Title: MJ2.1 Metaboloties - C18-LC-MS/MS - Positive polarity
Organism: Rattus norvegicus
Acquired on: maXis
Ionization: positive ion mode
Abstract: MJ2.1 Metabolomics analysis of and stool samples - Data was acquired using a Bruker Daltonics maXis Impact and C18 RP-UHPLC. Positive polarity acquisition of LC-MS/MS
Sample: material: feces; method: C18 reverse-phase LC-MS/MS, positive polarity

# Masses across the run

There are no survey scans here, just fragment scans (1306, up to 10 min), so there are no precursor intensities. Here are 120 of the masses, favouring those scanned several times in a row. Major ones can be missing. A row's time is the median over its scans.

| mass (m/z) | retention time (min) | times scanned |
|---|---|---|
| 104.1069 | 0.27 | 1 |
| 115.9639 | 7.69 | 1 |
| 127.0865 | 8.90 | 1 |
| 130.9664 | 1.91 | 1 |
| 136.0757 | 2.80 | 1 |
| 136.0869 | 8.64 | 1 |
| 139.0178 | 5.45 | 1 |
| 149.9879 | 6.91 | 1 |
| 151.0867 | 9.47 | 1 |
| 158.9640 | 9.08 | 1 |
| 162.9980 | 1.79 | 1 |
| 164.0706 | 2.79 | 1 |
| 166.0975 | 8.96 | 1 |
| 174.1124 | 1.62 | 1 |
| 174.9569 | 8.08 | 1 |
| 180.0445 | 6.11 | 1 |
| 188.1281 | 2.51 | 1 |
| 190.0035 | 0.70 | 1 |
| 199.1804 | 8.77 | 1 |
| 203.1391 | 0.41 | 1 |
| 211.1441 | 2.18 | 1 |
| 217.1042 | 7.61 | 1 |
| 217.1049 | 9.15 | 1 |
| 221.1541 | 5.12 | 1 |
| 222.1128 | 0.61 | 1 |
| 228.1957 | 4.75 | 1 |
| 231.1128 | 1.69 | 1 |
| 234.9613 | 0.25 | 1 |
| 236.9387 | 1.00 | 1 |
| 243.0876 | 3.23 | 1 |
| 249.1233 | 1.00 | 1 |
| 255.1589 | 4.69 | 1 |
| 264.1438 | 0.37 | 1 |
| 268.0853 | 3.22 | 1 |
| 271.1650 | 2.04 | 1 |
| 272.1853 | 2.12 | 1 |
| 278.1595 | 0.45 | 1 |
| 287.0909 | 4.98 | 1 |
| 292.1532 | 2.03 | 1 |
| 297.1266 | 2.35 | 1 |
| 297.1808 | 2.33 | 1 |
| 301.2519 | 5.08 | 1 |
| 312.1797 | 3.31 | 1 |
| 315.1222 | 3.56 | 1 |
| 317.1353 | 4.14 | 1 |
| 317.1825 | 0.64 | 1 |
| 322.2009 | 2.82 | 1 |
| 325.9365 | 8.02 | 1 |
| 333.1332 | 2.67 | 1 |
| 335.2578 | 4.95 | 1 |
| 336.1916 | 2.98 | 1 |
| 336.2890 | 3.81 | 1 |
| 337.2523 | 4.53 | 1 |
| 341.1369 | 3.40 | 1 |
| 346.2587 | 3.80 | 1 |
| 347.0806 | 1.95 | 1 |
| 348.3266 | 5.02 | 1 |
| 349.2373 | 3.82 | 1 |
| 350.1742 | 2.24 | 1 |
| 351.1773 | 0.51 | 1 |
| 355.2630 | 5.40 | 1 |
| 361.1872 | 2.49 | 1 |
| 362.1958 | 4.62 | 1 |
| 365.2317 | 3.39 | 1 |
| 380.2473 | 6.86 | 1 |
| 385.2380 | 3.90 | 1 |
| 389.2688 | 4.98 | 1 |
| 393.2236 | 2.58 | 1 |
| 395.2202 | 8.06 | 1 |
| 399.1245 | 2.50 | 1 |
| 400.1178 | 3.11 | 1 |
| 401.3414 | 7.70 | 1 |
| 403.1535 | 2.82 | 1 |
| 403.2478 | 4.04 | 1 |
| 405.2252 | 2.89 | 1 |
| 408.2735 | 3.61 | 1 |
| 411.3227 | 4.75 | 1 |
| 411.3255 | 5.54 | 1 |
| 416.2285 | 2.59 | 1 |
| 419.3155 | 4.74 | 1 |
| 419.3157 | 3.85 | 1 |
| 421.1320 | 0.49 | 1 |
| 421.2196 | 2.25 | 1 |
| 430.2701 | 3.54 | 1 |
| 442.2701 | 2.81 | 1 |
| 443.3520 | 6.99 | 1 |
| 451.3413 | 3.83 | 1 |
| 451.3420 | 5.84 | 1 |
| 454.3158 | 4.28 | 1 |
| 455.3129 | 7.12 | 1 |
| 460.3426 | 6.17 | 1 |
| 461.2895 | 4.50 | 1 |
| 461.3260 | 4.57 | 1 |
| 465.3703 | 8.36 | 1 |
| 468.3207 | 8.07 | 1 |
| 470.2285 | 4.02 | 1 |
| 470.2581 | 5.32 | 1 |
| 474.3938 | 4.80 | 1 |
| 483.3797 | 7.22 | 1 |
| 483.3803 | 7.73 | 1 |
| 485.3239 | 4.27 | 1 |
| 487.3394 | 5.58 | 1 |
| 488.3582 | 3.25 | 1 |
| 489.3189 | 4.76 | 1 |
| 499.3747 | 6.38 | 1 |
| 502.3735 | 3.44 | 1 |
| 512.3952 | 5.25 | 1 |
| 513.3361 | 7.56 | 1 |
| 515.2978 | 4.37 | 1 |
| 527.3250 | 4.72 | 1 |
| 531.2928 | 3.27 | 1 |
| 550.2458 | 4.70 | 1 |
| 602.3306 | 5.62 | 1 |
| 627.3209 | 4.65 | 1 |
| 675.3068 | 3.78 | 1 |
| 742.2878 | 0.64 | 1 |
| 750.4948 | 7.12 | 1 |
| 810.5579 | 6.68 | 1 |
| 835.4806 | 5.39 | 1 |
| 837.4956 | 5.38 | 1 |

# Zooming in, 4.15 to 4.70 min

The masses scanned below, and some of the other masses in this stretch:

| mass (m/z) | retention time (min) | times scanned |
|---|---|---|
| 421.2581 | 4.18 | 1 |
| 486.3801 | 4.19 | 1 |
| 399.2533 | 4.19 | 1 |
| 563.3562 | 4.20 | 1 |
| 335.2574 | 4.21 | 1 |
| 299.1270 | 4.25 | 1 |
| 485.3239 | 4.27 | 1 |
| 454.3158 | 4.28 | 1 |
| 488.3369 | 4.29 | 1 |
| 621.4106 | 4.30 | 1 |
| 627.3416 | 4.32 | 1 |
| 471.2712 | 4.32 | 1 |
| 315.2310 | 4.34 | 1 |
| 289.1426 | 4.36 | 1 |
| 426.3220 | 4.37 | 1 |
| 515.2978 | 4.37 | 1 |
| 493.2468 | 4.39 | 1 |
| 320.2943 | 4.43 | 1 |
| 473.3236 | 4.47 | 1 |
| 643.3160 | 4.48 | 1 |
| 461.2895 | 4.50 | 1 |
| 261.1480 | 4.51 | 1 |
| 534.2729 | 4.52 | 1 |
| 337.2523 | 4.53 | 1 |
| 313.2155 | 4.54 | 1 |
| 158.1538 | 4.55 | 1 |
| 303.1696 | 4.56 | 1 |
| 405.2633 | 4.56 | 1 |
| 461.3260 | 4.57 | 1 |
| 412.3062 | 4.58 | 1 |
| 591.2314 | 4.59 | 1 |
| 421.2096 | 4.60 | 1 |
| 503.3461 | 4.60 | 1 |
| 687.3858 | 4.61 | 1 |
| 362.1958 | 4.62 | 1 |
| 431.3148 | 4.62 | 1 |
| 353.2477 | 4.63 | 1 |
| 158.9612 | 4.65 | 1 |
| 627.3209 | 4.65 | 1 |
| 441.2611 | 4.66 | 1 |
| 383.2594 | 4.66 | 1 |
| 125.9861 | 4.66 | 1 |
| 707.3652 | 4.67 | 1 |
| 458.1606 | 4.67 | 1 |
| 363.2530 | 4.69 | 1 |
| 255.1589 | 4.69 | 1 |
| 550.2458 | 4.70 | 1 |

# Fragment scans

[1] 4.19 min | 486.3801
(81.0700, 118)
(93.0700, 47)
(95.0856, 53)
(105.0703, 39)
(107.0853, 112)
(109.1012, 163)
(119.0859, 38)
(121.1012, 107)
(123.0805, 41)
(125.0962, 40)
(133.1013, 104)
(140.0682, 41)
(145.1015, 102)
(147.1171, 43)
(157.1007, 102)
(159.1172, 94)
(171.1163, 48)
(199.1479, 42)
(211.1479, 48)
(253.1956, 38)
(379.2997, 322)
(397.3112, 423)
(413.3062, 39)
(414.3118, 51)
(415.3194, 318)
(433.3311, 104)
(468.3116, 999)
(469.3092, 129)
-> C27H52NO6+; most likely C27H48O6 as [M+NH4]+. No structure assigned. A better scan would help confirm this. Confidence 0.88.
Assigned peaks:
  433.3311 C27H45O4+
  415.3194 C27H43O3+
  397.3112 C27H41O2+
  211.1479 C16H19+
  199.1479 C15H19+
  171.1163 C13H15+
  159.1172 C12H15+
  157.1007 C12H13+
  147.1171 C11H15+
  145.1015 C11H13+
  133.1013 C10H13+
  125.0962 C8H13O+
  123.0805 C8H11O+
  121.1012 C9H13+
  109.1012 C8H13+
  107.0853 C8H11+
  95.0856 C7H11+
  93.0700 C7H9+
  81.0700 C6H9+

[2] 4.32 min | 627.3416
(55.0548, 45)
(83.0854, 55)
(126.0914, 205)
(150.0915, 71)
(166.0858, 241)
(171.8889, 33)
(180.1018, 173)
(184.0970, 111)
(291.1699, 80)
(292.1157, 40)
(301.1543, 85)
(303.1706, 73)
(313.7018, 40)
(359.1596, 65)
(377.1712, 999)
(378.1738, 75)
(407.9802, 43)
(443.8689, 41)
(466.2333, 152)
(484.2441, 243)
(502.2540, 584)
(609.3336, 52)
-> Ion formula probably C33H47N4O8+. Confidence 0.63.
Assigned peaks:
  502.2540 C26H36N3O7+
  484.2441 C26H34N3O6+
  466.2333 C26H32N3O5+
  377.1712 C19H25N2O6+
  359.1596 C19H23N2O5+
  303.1706 C17H23N2O3+
  301.1543 C17H21N2O3+
  291.1699 C16H23N2O3+
  184.0970 C9H14NO3+
  180.1018 C10H14NO2+
  166.0858 C9H12NO2+
  150.0915 C9H12NO+
  126.0914 C7H12NO+
  83.0854 C6H11+
  55.0548 C4H7+

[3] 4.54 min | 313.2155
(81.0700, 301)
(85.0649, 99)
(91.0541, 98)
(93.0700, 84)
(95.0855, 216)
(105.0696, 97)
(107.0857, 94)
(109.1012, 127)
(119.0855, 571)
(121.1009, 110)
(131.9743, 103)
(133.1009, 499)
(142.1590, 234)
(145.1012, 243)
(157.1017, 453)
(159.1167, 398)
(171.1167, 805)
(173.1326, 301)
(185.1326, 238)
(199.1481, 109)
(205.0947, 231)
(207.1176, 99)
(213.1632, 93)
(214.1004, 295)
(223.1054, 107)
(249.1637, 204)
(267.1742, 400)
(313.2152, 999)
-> Ion formula probably C21H29O2+. Confidence 0.81.
Assigned peaks:
  313.2152 precursor
  267.1742 C19H23O+
  249.1637 C19H21+
  213.1632 C16H21+
  199.1481 C15H19+
  185.1326 C14H17+
  173.1326 C13H17+
  171.1167 C13H15+
  159.1167 C12H15+
  157.1017 C12H13+
  145.1012 C11H13+
  133.1009 C10H13+
  121.1009 C9H13+
  119.0855 C9H11+
  109.1012 C8H13+
  107.0857 C8H11+
  105.0696 C8H9+
  95.0855 C7H11+
  93.0700 C7H9+
  91.0541 C7H7+
  85.0649 C5H9O+
  81.0700 C6H9+

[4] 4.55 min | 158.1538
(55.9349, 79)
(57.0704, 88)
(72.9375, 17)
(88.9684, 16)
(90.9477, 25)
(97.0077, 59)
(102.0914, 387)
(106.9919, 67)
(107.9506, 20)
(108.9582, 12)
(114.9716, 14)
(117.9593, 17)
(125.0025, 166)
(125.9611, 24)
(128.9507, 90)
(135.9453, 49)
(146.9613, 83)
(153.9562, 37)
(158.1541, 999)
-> C9H20NO+; most likely C9H19NO as [M+H]+. No structure assigned.

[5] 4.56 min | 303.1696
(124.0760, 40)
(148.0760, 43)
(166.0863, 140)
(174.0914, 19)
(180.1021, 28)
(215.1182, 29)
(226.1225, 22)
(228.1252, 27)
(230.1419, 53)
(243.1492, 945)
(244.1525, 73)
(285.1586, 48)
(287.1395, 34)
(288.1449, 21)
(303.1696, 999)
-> Tentatively CCC1=C(C)C(=O)NC1=Cc1[nH]c(C)c(CCC(=O)O)c1C or a related isomer (C17H22N2O3, [M+H]+). Confidence 0.51. Likely class: Tetrapyrroles and derivatives.
Possible structures for C17H22N2O3 [M+H]+ (probability):
  0.20 CCC1=C(C)C(=O)NC1=Cc1[nH]c(C)c(CCC(=O)O)c1C
  0.04 CCC1=C(CC)C(=Cc2[nH]cc(CCC(=O)O)c2C)NC1=O
  0.03 CCC1=C(C)C(=O)NC1=Cc1cc(C)c(CCCC(=O)O)[nH]1
  0.73 none of these
Assigned peaks:
  303.1696 precursor
  243.1492 C15H19N2O+
  166.0863 C9H12NO2+
  148.0760 C9H10NO+
  124.0760 C7H10NO+

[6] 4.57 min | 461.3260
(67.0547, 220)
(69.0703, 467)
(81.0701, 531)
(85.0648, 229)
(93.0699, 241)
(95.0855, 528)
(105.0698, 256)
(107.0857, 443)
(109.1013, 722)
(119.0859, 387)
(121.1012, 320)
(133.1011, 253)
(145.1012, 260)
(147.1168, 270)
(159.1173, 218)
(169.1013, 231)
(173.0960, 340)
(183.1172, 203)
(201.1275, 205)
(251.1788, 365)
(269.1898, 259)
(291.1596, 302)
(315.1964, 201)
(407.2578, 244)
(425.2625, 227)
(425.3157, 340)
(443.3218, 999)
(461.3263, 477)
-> Ion formula probably C28H45O5+. Confidence 0.83.
Assigned peaks:
  461.3263 precursor
  315.1964 C20H27O3+
  291.1596 C17H23O4+
  269.1898 C19H25O+
  251.1788 C19H23+
  201.1275 C14H17O+
  183.1172 C14H15+
  173.0960 C12H13O+
  169.1013 C13H13+
  159.1173 C12H15+
  147.1168 C11H15+
  145.1012 C11H13+
  133.1011 C10H13+
  121.1012 C9H13+
  119.0859 C9H11+
  109.1013 C8H13+
  107.0857 C8H11+
  105.0698 C8H9+
  95.0855 C7H11+
  93.0699 C7H9+
  85.0648 C5H9O+
  81.0701 C6H9+
  69.0703 C5H9+
  67.0547 C5H7+

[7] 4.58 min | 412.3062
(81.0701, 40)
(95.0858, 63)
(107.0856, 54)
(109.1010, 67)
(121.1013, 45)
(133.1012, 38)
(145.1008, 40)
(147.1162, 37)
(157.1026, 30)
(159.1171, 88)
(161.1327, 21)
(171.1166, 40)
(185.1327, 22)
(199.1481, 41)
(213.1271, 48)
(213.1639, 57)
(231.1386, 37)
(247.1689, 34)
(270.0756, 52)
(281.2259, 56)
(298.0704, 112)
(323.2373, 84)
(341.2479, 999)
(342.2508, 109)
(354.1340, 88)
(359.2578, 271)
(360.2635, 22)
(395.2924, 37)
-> [M+NH4]+ of C23H38O5; best candidate, uncertain: Norcholic acid, CC(CC(=O)O)C1CCC2C3C(O)CC4CC(O)CCC4(C)C3CC(O)C12C. Confidence 0.53. Likely class: Steroids and steroid derivatives.
Possible structures for C23H38O5 [M+NH4]+ (probability):
  0.53 Norcholic acid, CC(CC(=O)O)C1CCC2C3C(O)CC4CC(O)CCC4(C)C3CC(O)C12C
  0.08 CC(CCC(=O)O)C1CCC2C1C(O)CC1C2C(O)CC2CC(O)CCC21C
  0.05 CC(CCC(=O)O)C1CCC2C3C(O)CC4CC(O)CCC4C3CC(O)C12C
  0.04 Noravicholic acid, CC(CC(=O)O)C1C(O)CC2C3C(O)CC4CC(O)CCC4(C)C3CCC21C
  0.04 CC(CCC(=O)O)C1C(O)CC2C1CCC1C2C(O)CC2CC(O)CCC21C
  0.26 none of these
Assigned peaks:
  359.2578 C23H35O3+
  341.2479 C23H33O2+
  323.2373 C23H31O+
  281.2259 C21H29+
  213.1639 C16H21+
  213.1271 C15H17O+
  199.1481 C15H19+
  171.1166 C13H15+
  159.1171 C12H15+
  121.1013 C9H13+
  109.1010 C8H13+
  107.0856 C8H11+
  95.0858 C7H11+

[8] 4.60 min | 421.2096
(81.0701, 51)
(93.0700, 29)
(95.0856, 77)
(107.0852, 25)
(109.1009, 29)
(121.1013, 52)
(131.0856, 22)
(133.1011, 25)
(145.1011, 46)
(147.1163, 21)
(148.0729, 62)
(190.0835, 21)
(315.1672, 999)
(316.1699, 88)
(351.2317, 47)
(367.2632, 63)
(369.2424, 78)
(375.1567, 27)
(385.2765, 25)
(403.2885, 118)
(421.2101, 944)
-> Ion formula probably C23H30N2NaO4+. Confidence 0.76.
Assigned peaks:
  421.2101 precursor
  315.1672 C16H24N2NaO3+
  148.0729 C7H11NNaO+
  145.1011 C11H13+
  121.1013 C9H13+
  95.0856 C7H11+
  81.0701 C6H9+

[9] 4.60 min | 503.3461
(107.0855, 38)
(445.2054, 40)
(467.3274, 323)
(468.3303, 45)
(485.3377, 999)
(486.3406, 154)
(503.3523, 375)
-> Tentative formulas, best first: C29H47N2O5+ 0.48. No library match. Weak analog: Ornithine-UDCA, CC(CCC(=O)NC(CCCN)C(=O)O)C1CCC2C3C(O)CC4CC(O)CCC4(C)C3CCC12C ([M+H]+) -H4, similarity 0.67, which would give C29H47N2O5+.

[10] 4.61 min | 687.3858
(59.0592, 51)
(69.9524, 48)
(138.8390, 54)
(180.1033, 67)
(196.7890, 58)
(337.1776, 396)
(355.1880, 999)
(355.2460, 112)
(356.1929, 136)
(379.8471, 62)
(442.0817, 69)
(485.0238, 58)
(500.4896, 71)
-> Ion formula probably C40H56NaO8+. This ion alone may not settle the call. Confidence 0.61.
Assigned peaks:
  355.2460 C18H36NaO5+
  355.1880 C20H28NaO4+
  337.1776 C20H26NaO3+

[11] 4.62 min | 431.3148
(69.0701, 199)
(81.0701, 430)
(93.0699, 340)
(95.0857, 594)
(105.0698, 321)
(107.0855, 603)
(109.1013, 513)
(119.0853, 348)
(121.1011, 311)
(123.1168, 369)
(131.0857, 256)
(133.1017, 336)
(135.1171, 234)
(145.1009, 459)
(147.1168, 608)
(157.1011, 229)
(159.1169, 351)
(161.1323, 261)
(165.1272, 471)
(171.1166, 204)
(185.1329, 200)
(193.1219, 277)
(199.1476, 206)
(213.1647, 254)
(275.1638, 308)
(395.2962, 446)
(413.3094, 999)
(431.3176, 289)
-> Ion formula C27H43O4+; adduct and structure open. Confidence 1.00.
Assigned peaks:
  431.3176 precursor
  395.2962 C27H39O2+
  275.1638 C17H23O3+
  213.1647 C16H21+
  199.1476 C15H19+
  193.1219 C12H17O2+
  185.1329 C14H17+
  171.1166 C13H15+
  165.1272 C11H17O+
  161.1323 C12H17+
  159.1169 C12H15+
  157.1011 C12H13+
  147.1168 C11H15+
  145.1009 C11H13+
  135.1171 C10H15+
  133.1017 C10H13+
  131.0857 C10H11+
  123.1168 C9H15+
  121.1011 C9H13+
  119.0853 C9H11+
  109.1013 C8H13+
  107.0855 C8H11+
  105.0698 C8H9+
  95.0857 C7H11+
  93.0699 C7H9+
  81.0701 C6H9+
  69.0701 C5H9+

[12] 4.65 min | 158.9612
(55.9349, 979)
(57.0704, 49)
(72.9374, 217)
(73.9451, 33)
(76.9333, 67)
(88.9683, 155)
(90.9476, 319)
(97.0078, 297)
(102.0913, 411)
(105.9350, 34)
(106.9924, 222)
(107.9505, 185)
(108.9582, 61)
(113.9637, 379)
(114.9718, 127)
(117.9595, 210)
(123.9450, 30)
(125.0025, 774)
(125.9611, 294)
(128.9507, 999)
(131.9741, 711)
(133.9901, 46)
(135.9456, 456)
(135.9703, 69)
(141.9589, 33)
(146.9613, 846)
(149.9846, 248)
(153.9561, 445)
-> Reads as inorganic or metal-containing ion. Confidence 0.80.

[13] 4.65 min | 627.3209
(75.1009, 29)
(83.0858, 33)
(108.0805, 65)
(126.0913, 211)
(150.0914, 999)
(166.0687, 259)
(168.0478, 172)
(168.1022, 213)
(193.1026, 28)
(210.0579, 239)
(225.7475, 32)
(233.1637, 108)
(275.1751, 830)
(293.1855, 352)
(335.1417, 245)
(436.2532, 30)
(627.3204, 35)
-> C33H47N4O6S+; most likely C33H46N4O6S as [M+H]+. No structure assigned. Confidence 0.81.
Assigned peaks:
  627.3204 precursor
  335.1417 C17H23N2O3S+
  293.1855 C16H25N2O3+
  275.1751 C16H23N2O2+
  210.0579 C10H12NO2S+
  168.1022 C9H14NO2+
  168.0478 C8H10NOS+
  166.0687 C9H12NS+
  150.0914 C9H12NO+
  126.0913 C7H12NO+
  108.0805 C7H10N+

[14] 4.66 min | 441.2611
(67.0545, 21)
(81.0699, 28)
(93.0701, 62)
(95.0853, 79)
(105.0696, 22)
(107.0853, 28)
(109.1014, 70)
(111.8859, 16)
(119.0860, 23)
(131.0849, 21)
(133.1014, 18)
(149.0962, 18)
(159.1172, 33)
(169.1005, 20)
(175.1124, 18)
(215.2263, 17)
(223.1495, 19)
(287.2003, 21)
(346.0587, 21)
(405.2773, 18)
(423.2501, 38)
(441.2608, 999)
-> Ion formula probably C25H38NaO5+. Confidence 0.65.
Assigned peaks:
  441.2608 precursor
  423.2501 C25H36NaO4+
  287.2003 C19H27O2+
  175.1124 C12H15O+
  169.1005 C13H13+
  159.1172 C12H15+
  149.0962 C10H13O+
  133.1014 C10H13+
  131.0849 C10H11+
  119.0860 C9H11+
  109.1014 C8H13+
  107.0853 C8H11+
  105.0696 C8H9+
  95.0853 C7H11+
  93.0701 C7H9+
  81.0699 C6H9+
  67.0545 C5H7+

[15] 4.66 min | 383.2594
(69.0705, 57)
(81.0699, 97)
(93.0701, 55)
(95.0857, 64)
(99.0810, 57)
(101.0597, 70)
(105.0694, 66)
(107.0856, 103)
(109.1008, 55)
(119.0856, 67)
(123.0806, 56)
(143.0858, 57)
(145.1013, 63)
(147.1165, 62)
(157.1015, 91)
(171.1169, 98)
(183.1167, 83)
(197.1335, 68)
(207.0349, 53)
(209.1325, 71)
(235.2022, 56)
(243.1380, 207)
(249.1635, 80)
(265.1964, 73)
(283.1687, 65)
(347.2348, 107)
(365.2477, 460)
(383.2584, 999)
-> Ion formula probably C25H35O3+. Confidence 0.80.
Assigned peaks:
  383.2584 precursor
  365.2477 C25H33O2+
  283.1687 C19H23O2+
  265.1964 C20H25+
  249.1635 C19H21+
  243.1380 C16H19O2+
  209.1325 C16H17+
  197.1335 C15H17+
  183.1167 C14H15+
  171.1169 C13H15+
  157.1015 C12H13+
  147.1165 C11H15+
  145.1013 C11H13+
  143.0858 C11H11+
  123.0806 C8H11O+
  119.0856 C9H11+
  109.1008 C8H13+
  107.0856 C8H11+
  105.0694 C8H9+
  101.0597 C5H9O2+
  99.0810 C6H11O+
  95.0857 C7H11+
  93.0701 C7H9+
  81.0699 C6H9+
  69.0705 C5H9+

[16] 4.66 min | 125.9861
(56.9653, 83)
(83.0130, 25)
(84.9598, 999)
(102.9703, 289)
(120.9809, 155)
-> Likely calcium adduct ion: CaC3H4NO2+. Confidence 0.65.

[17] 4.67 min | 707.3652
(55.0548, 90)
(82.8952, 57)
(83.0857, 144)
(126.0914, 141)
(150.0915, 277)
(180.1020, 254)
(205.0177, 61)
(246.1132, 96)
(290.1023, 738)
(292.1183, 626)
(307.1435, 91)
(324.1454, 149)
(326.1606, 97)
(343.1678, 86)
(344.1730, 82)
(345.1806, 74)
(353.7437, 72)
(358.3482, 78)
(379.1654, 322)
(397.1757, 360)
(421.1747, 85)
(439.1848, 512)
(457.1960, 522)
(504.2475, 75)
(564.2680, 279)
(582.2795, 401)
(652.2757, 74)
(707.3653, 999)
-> Fragments with one fitting formula: 150.0915 C9H12NO+, 126.0914 C7H12NO+, 83.0857 C6H11+, 55.0548 C4H7+. No formula scored well. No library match.

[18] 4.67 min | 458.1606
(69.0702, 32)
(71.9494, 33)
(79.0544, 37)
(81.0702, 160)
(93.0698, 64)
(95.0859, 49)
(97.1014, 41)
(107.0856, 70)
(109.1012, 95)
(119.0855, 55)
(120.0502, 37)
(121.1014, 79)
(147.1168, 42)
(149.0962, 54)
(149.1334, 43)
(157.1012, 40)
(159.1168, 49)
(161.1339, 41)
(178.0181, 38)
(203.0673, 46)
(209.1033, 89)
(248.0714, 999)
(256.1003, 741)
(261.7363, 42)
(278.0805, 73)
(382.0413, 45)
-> Fragments with one fitting formula: 149.0962 C10H13O+, 121.1014 C9H13+, 119.0855 C9H11+, 109.1012 C8H13+, 107.0856 C8H11+, 93.0698 C7H9+, 81.0702 C6H9+. No formula scored well. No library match.

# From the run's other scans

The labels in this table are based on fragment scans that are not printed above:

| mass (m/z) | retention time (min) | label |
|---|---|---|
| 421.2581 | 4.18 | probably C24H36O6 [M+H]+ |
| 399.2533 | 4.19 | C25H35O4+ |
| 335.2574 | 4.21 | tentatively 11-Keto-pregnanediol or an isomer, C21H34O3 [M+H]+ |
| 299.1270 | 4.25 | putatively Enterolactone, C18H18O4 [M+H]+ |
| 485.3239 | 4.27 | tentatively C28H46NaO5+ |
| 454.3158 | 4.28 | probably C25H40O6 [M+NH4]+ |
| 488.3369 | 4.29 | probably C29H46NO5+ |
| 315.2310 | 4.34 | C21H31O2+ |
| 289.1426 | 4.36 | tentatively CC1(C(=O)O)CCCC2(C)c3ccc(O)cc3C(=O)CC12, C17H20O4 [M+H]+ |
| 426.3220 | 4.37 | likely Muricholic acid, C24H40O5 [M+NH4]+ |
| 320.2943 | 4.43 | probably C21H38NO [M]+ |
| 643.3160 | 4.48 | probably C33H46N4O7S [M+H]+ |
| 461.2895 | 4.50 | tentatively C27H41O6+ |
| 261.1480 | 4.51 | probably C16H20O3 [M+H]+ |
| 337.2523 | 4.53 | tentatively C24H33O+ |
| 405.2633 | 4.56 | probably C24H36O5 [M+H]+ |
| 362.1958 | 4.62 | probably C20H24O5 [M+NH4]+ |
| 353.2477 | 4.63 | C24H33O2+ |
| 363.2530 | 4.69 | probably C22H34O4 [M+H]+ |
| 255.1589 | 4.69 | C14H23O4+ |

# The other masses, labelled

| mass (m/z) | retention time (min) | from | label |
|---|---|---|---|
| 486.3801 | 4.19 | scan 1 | probably C27H48O6 [M+NH4]+ |
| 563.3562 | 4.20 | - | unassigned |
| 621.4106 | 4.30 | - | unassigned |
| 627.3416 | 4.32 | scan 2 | tentatively C33H47N4O8+ |
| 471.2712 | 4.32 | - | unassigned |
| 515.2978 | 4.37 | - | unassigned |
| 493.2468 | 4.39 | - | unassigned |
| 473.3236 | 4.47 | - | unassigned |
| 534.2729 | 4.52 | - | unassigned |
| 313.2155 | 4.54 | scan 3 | tentatively C21H29O2+ |
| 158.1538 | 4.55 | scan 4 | probably C9H19NO [M+H]+ |
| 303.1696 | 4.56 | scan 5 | tentatively CCC1=C(C)C(=O)NC1=Cc1[nH]c(C)c(CCC(=O)O)c1C or an isomer, C17H22N2O3 [M+H]+ |
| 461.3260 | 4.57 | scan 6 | tentatively C28H45O5+ |
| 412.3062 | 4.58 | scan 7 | tentatively Norcholic acid, C23H38O5 [M+NH4]+ |
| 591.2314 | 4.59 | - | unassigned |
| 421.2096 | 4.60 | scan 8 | tentatively C23H30N2NaO4+ |
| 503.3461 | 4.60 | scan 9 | unassigned |
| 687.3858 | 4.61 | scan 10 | tentatively C40H56NaO8+ |
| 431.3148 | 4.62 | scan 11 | C27H43O4+ |
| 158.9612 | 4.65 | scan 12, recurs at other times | probably an inorganic or metal-containing ion (perhaps background, or a peak's tail) |
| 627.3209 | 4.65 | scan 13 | probably C33H46N4O6S [M+H]+ |
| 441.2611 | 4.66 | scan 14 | tentatively C25H38NaO5+ |
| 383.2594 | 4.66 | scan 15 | tentatively C25H35O3+ |
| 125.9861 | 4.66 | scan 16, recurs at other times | probably a calcium adduct ion (perhaps background, or a peak's tail) |
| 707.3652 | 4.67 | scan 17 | unassigned |
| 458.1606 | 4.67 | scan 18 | unassigned |
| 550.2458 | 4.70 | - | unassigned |